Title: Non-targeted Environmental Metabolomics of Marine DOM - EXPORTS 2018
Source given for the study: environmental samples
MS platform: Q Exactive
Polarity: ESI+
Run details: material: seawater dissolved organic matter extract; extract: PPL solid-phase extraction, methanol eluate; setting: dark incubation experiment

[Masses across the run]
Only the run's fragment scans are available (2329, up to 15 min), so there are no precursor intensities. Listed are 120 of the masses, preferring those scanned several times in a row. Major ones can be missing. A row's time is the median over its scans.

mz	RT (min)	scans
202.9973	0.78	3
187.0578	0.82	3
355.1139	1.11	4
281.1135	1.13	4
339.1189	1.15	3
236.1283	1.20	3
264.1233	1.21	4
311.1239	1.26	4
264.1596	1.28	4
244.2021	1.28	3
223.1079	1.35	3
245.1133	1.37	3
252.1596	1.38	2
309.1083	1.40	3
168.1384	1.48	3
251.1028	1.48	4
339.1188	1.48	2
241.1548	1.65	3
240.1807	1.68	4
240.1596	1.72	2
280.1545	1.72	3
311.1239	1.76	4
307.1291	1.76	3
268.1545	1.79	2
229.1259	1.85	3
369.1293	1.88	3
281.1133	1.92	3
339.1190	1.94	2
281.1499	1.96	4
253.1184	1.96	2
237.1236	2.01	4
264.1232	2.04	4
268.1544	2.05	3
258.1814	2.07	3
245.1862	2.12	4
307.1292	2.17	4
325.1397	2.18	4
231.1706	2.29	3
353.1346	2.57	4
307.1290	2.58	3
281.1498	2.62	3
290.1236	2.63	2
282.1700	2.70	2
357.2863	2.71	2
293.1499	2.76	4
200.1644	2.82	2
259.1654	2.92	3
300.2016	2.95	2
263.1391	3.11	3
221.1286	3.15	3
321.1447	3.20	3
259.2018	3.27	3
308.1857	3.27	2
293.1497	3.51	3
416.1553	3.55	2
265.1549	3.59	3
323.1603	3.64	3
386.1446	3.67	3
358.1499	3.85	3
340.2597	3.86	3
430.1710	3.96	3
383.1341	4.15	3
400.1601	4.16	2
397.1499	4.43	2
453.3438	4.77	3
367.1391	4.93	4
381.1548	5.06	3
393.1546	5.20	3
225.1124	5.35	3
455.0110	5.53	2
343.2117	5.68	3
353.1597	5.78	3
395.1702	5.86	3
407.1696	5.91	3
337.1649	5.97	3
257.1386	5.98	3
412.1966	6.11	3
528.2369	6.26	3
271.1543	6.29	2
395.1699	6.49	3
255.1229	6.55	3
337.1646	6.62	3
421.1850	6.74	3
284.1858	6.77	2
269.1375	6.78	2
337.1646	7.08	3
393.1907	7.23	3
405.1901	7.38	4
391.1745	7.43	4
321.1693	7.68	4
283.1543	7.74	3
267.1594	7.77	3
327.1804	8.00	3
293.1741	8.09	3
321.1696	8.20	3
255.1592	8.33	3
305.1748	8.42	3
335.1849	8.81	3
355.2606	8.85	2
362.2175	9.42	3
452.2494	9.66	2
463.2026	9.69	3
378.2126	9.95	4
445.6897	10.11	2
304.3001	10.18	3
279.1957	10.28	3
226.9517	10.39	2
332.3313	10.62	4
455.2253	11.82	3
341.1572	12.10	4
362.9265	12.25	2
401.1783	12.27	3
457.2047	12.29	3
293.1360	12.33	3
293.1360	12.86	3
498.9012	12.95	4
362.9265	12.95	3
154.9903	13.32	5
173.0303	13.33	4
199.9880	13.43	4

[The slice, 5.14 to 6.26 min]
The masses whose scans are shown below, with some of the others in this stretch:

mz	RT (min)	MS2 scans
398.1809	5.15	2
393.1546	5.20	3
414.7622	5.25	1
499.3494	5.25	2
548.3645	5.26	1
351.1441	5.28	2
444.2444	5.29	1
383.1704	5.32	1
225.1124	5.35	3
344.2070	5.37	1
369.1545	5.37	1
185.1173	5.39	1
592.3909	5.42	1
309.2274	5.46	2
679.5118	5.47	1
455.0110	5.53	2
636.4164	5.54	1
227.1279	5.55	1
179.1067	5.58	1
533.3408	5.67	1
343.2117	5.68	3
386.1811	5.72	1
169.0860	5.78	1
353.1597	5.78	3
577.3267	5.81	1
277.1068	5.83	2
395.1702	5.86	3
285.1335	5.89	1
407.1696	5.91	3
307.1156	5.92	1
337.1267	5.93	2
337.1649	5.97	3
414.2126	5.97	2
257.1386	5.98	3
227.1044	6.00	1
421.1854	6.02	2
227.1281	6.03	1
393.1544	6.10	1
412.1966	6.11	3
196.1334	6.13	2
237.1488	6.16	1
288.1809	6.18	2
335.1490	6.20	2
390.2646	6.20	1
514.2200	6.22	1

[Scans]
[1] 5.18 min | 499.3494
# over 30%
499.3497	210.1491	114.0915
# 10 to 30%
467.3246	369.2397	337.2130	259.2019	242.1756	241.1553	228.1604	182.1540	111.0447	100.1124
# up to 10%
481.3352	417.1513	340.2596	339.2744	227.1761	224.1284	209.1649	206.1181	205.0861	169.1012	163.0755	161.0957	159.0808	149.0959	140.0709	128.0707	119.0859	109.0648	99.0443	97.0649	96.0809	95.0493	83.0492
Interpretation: Likely formula C25H46N4O6 ([M+H]+, ion C25H47N4O6+). (p = 0.98). Likely class: Fatty Acyls.
Annotated peaks:
  m/z 83.0492 C5H7O+
  m/z 95.0493 C6H7O+
  m/z 96.0809 C6H10N+
  m/z 97.0649 C6H9O+
  m/z 99.0443 C5H7O2+
  m/z 100.1124 C6H14N+
  m/z 109.0648 C7H9O+
  m/z 111.0447 C6H7O2+
  m/z 114.0915 C6H12NO+
  m/z 128.0707 C6H10NO2+
  m/z 140.0709 C7H10NO2+
  m/z 149.0959 C10H13O+
  m/z 159.0808 C11H11O+
  m/z 182.1540 C11H20NO+
  m/z 206.1181 C12H16NO2+
  m/z 209.1649 C12H21N2O+
  m/z 210.1491 C12H20NO2+
  m/z 224.1284 C12H18NO3+
  m/z 227.1761 C12H23N2O2+
  m/z 228.1604 C12H22NO3+
  m/z 241.1553 C12H21N2O3+
  m/z 242.1756 C13H24NO3+
  m/z 259.2019 C13H27N2O3+
  m/z 337.2130 C18H29N2O4+
  m/z 340.2596 C18H34N3O3+
  m/z 369.2397 C19H33N2O5+
  m/z 499.3497 C25H47N4O6+ (precursor)

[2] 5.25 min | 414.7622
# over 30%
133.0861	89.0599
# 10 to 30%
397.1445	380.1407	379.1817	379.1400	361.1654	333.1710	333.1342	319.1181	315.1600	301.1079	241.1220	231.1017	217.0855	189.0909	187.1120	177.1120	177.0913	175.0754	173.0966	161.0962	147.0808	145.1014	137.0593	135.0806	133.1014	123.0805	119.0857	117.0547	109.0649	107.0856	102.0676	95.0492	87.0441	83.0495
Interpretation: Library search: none. No formula scored well. By mass alone: 145.1014 C11H13+, 135.0806 C9H11O+, 133.1014 C10H13+, 133.0861 C6H13O3+, 119.0857 C9H11+, 117.0547 C5H9O3+, 109.0649 C7H9O+, 107.0856 C8H11+, 95.0492 C6H7O+, 89.0599 C4H9O2+, 87.0441 C4H7O2+, 83.0495 C5H7O+.

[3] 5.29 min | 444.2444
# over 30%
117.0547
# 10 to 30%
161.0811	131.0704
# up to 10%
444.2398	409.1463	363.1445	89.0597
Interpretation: Likely formula C18H34O11 ([M+NH4]+, ion C18H38NO11+). (p = 0.96).
Annotated peaks:
  m/z 117.0547 C5H9O3+
  m/z 131.0704 C6H11O3+
  m/z 161.0811 C7H13O4+
  m/z 444.2398 C18H38NO11+ (precursor)
Structure candidates for C18H34O11 [M+NH4]+, most likely first:
  COC(=O)COCCOCCOCCOCCOCCOCCOCC(=O)OC: 0.49
  O=C(O)CCOCCOCCOCCOCCOCCOCCOCCC(=O)O: 0.15
  COC(=O)CCOCCOCCOCCOCCOCCOCCOCC(=O)O: 0.04
  other: 0.32

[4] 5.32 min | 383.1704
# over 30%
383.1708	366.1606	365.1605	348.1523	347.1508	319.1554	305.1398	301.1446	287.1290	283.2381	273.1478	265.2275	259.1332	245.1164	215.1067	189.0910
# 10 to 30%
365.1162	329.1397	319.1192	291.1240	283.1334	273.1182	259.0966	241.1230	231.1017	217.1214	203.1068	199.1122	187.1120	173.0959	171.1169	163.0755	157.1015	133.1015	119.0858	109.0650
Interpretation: Likely formula C19H26O8 ([M+H]+, ion C19H27O8+). (p = 0.88).
Annotated peaks:
  m/z 109.0650 C7H9O+
  m/z 119.0858 C9H11+
  m/z 133.1015 C10H13+
  m/z 157.1015 C12H13+
  m/z 163.0755 C10H11O2+
  m/z 171.1169 C13H15+
  m/z 173.0959 C12H13O+
  m/z 187.1120 C13H15O+
  m/z 189.0910 C12H13O2+
  m/z 199.1122 C14H15O+
  m/z 203.1068 C13H15O2+
  m/z 215.1067 C14H15O2+
  m/z 231.1017 C14H15O3+
  m/z 241.1230 C16H17O2+
  m/z 245.1164 C15H17O3+
  m/z 259.1332 C16H19O3+
  m/z 273.1478 C17H21O3+
  m/z 283.1334 C18H19O3+
  m/z 301.1446 C18H21O4+
  m/z 365.1605 C19H25O7+ loss of H2O
  m/z 383.1708 C19H27O8+ (precursor)

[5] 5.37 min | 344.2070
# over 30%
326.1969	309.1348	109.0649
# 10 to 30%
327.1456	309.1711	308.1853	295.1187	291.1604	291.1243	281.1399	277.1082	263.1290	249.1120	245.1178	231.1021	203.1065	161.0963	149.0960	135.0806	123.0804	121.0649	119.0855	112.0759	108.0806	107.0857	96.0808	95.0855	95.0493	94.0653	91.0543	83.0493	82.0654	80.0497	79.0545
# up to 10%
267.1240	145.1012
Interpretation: Ion formula C17H30NO6+; adduct and structure open. (p = 0.97).
Annotated peaks:
  m/z 79.0545 C6H7+
  m/z 80.0497 C5H6N+
  m/z 82.0654 C5H8N+
  m/z 83.0493 C5H7O+
  m/z 91.0543 C7H7+
  m/z 94.0653 C6H8N+
  m/z 95.0493 C6H7O+
  m/z 95.0855 C7H11+
  m/z 96.0808 C6H10N+
  m/z 107.0857 C8H11+
  m/z 108.0806 C7H10N+
  m/z 109.0649 C7H9O+
  m/z 112.0759 C6H10NO+
  m/z 119.0855 C9H11+
  m/z 121.0649 C8H9O+
  m/z 135.0806 C9H11O+
  m/z 145.1012 C11H13+
  m/z 149.0960 C10H13O+
  m/z 161.0963 C11H13O+
  m/z 231.1021 C14H15O3+
  m/z 245.1178 C15H17O3+
  m/z 249.1120 C14H17O4+
  m/z 308.1853 C17H26NO4+ loss of 2 H2O
  m/z 326.1969 C17H28NO5+ loss of H2O

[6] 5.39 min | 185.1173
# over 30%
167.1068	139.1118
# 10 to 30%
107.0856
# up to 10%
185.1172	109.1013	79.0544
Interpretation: Likely formula C10H16O3 ([M+H]+, ion C10H17O3+). (p = 0.87).
Annotated peaks:
  m/z 107.0856 C8H11+ loss of C2H6O3
  m/z 109.1013 C8H13+ loss of C2H4O3
  m/z 139.1118 C9H15O+ loss of CH2O2
  m/z 167.1068 C10H15O2+ loss of H2O
  m/z 185.1172 C10H17O3+ (precursor)

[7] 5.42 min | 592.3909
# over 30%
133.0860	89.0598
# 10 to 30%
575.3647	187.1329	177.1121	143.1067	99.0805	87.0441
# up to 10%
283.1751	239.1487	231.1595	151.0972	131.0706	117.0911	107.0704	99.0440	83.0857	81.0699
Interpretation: Likely formula C26H54O13 ([M+NH4]+, ion C26H58NO13+). (p = 0.99).
Annotated peaks:
  m/z 81.0699 C6H9+
  m/z 87.0441 C4H7O2+
  m/z 89.0598 C4H9O2+
  m/z 99.0805 C6H11O+
  m/z 133.0860 C6H13O3+
  m/z 143.1067 C8H15O2+
  m/z 177.1121 C8H17O4+
  m/z 187.1329 C10H19O3+
  m/z 231.1595 C12H23O4+
  m/z 239.1487 C10H23O6+
  m/z 575.3647 C26H55O13+ loss of NH3

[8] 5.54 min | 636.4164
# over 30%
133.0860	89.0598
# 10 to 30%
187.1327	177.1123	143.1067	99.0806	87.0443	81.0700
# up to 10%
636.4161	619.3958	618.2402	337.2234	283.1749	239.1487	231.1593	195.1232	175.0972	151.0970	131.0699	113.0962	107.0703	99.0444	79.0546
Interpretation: Likely formula C28H58O14 ([M+NH4]+, ion C28H62NO14+). (p = 0.99).
Annotated peaks:
  m/z 81.0700 C6H9+
  m/z 87.0443 C4H7O2+
  m/z 89.0598 C4H9O2+
  m/z 99.0806 C6H11O+
  m/z 107.0703 C4H11O3+
  m/z 131.0699 C6H11O3+
  m/z 133.0860 C6H13O3+
  m/z 143.1067 C8H15O2+
  m/z 151.0970 C6H15O4+
  m/z 177.1123 C8H17O4+
  m/z 187.1327 C10H19O3+
  m/z 231.1593 C12H23O4+
  m/z 636.4161 C28H62NO14+ (precursor)

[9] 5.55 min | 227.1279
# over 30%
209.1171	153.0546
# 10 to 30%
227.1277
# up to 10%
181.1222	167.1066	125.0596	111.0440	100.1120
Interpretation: Ion formula C12H19O4+; adduct and structure open. This ion alone may not settle the call. (p = 0.98).
Annotated peaks:
  m/z 125.0596 C7H9O2+
  m/z 153.0546 C8H9O3+ loss of C4H10O
  m/z 181.1222 C11H17O2+ loss of CH2O2
  m/z 209.1171 C12H17O3+ loss of H2O
  m/z 227.1277 C12H19O4+ (precursor)

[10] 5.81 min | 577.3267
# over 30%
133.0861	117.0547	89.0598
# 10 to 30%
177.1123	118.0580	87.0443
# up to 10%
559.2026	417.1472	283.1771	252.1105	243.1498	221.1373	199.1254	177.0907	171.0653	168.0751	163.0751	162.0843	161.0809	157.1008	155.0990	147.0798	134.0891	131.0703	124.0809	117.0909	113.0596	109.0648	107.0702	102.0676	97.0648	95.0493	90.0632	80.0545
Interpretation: Ion formula probably C24H50NO14+. The selected precursor is its M+1 isotope peak. (p = 0.70)

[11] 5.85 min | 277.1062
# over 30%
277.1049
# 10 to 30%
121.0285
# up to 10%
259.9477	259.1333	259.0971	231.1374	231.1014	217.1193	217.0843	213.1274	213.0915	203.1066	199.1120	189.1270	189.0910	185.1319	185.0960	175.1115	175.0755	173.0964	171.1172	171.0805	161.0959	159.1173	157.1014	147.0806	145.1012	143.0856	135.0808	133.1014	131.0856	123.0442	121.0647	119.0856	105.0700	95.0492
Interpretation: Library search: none. No formula scored well. Mass differences fit CH2O2 to 231.1014, C2H4O2 to 217.0843, C2H2O3 to 203.1066. By mass alone: 171.1172 C13H15+, 161.0959 C11H13O+, 159.1173 C12H15+, 157.1014 C12H13+, 145.1012 C11H13+, 143.0856 C11H11+, 135.0808 C9H11O+, 133.1014 C10H13+, 131.0856 C10H11+, 123.0442 C7H7O2+, 121.0647 C8H9O+, 119.0856 C9H11+, 105.0700 C8H9+, 95.0492 C6H7O+.

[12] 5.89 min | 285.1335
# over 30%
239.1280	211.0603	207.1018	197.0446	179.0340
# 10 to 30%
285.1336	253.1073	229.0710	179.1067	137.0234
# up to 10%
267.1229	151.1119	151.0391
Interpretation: Likely formula C14H20O6 ([M+H]+, ion C14H21O6+). (p = 0.91).
Annotated peaks:
  m/z 137.0234 C7H5O3+
  m/z 151.0391 C8H7O3+
  m/z 151.1119 C10H15O+
  m/z 179.1067 C11H15O2+
  m/z 197.0446 C9H9O5+ loss of C5H12O
  m/z 207.1018 C12H15O3+ loss of C2H6O3
  m/z 211.0603 C10H11O5+ loss of C4H10O
  m/z 229.0710 C10H13O6+ loss of C4H8
  m/z 239.1280 C13H19O4+ loss of CH2O2
  m/z 253.1073 C13H17O5+ loss of CH4O
  m/z 267.1229 C14H19O5+ loss of H2O
  m/z 285.1336 C14H21O6+ (precursor)

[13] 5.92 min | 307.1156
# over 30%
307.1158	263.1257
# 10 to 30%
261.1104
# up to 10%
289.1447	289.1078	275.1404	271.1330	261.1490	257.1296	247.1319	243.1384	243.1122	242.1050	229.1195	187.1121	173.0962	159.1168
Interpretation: Elutes with scan 12, and the two masses fit one molecule, C14H20O6, as [M+H]+ there and [M+Na]+ here. The ion is then C14H20NaO6+.
Annotated peaks:
  m/z 261.1104 C13H18NaO4+ loss of CH2O2
  m/z 263.1257 C13H20NaO4+ loss of CO2
  m/z 307.1158 C14H20NaO6+ (precursor)

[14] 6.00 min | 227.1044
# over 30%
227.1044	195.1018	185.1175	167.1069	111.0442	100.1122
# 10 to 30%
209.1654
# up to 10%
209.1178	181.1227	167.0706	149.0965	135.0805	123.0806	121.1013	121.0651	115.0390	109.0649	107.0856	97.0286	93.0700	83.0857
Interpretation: Ion formula C13H16NaO2+; adduct and structure open. This ion alone may not settle the call.

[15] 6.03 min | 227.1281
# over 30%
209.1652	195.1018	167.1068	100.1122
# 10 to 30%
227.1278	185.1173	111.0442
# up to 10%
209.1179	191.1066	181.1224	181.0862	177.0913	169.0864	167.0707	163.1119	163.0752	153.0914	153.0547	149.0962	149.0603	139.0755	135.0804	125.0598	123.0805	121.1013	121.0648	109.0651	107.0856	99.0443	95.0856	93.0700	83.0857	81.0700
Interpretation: Likely formula C12H18O4 ([M+H]+, ion C12H19O4+).

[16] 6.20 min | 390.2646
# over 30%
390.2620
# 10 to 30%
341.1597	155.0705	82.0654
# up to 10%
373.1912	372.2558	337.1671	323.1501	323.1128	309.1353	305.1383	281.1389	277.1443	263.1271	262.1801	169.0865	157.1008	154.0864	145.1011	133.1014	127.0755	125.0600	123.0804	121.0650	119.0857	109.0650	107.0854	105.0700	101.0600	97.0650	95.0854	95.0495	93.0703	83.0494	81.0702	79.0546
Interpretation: Ion formula probably C23H36NO4+. (p = 0.85).
Annotated peaks:
  m/z 79.0546 C6H7+
  m/z 81.0702 C6H9+
  m/z 82.0654 C5H8N+
  m/z 83.0494 C5H7O+
  m/z 93.0703 C7H9+
  m/z 95.0495 C6H7O+
  m/z 95.0854 C7H11+
  m/z 97.0650 C6H9O+
  m/z 101.0600 C5H9O2+
  m/z 105.0700 C8H9+
  m/z 107.0854 C8H11+
  m/z 109.0650 C7H9O+
  m/z 119.0857 C9H11+
  m/z 121.0650 C8H9O+
  m/z 125.0600 C7H9O2+
  m/z 127.0755 C7H11O2+
  m/z 133.1014 C10H13+
  m/z 145.1011 C11H13+
  m/z 154.0864 C8H12NO2+
  m/z 155.0705 C8H11O3+
  m/z 157.1008 C12H13+
  m/z 169.0865 C9H13O3+
  m/z 262.1801 C16H24NO2+
  m/z 263.1271 C15H19O4+
  m/z 277.1443 C16H21O4+
  m/z 390.2620 C23H36NO4+ (precursor)

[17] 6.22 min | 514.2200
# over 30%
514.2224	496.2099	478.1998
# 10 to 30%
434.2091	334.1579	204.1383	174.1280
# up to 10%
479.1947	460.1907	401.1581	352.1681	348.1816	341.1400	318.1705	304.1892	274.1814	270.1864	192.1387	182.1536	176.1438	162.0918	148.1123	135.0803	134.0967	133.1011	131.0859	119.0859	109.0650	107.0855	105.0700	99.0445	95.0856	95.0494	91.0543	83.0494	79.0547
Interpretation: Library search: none. Formula candidates: C26H37KNO7+, score 0.30. Mass differences fit H2O to 496.2099, 2 H2O to 478.1998. By mass alone: 174.1280 C12H16N+, 134.0967 C9H12N+, 131.0859 C10H11+.

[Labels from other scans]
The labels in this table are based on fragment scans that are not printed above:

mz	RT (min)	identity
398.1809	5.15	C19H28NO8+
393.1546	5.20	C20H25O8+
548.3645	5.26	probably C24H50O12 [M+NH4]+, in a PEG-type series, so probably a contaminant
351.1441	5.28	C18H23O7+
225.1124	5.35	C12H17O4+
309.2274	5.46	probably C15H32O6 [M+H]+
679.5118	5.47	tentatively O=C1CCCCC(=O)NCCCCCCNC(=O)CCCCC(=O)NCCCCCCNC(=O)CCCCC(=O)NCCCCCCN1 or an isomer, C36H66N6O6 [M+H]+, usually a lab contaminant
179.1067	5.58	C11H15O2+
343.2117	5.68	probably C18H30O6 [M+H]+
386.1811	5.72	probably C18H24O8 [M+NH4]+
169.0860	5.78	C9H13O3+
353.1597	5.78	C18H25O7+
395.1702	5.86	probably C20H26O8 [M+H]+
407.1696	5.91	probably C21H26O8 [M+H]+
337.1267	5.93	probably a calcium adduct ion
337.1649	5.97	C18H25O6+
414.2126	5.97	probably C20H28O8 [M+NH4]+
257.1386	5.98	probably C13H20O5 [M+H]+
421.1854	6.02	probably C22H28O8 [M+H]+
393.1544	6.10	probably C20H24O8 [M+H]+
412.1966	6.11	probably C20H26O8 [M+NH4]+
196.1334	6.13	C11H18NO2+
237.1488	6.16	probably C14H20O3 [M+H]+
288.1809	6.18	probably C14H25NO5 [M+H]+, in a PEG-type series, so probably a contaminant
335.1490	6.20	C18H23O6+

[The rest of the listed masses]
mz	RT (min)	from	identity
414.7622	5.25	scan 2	no label
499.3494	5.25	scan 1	probably C25H46N4O6 [M+H]+
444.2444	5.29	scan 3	probably C18H34O11 [M+NH4]+
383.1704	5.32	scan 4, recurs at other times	probably C19H26O8 [M+H]+ (perhaps background, or a peak's tail)
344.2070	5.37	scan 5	C17H30NO6+
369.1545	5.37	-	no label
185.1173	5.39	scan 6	probably C10H16O3 [M+H]+
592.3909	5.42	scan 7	probably C26H54O13 [M+NH4]+, in a PEG-type series, so probably a contaminant
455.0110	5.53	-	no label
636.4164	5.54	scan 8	probably C28H58O14 [M+NH4]+, in a PEG-type series, so probably a contaminant
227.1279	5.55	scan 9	probably C12H19O4+
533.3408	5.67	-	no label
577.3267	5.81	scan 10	perhaps an isotope peak of C24H50NO14+
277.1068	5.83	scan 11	no label
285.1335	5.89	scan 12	probably C14H20O6 [M+H]+
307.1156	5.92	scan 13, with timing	probably [M+Na]+ of the molecule that gives 285.1335 (C14H20O6)
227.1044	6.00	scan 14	probably C13H16NaO2+
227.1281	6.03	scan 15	probably C12H18O4 [M+H]+
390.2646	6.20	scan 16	tentatively C23H36NO4+
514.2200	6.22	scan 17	no label

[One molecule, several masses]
- At 5.89 min, 2 masses probably come from one molecule, C14H20O6: 285.1335 [M+H]+ and 307.1156 [M+Na]+.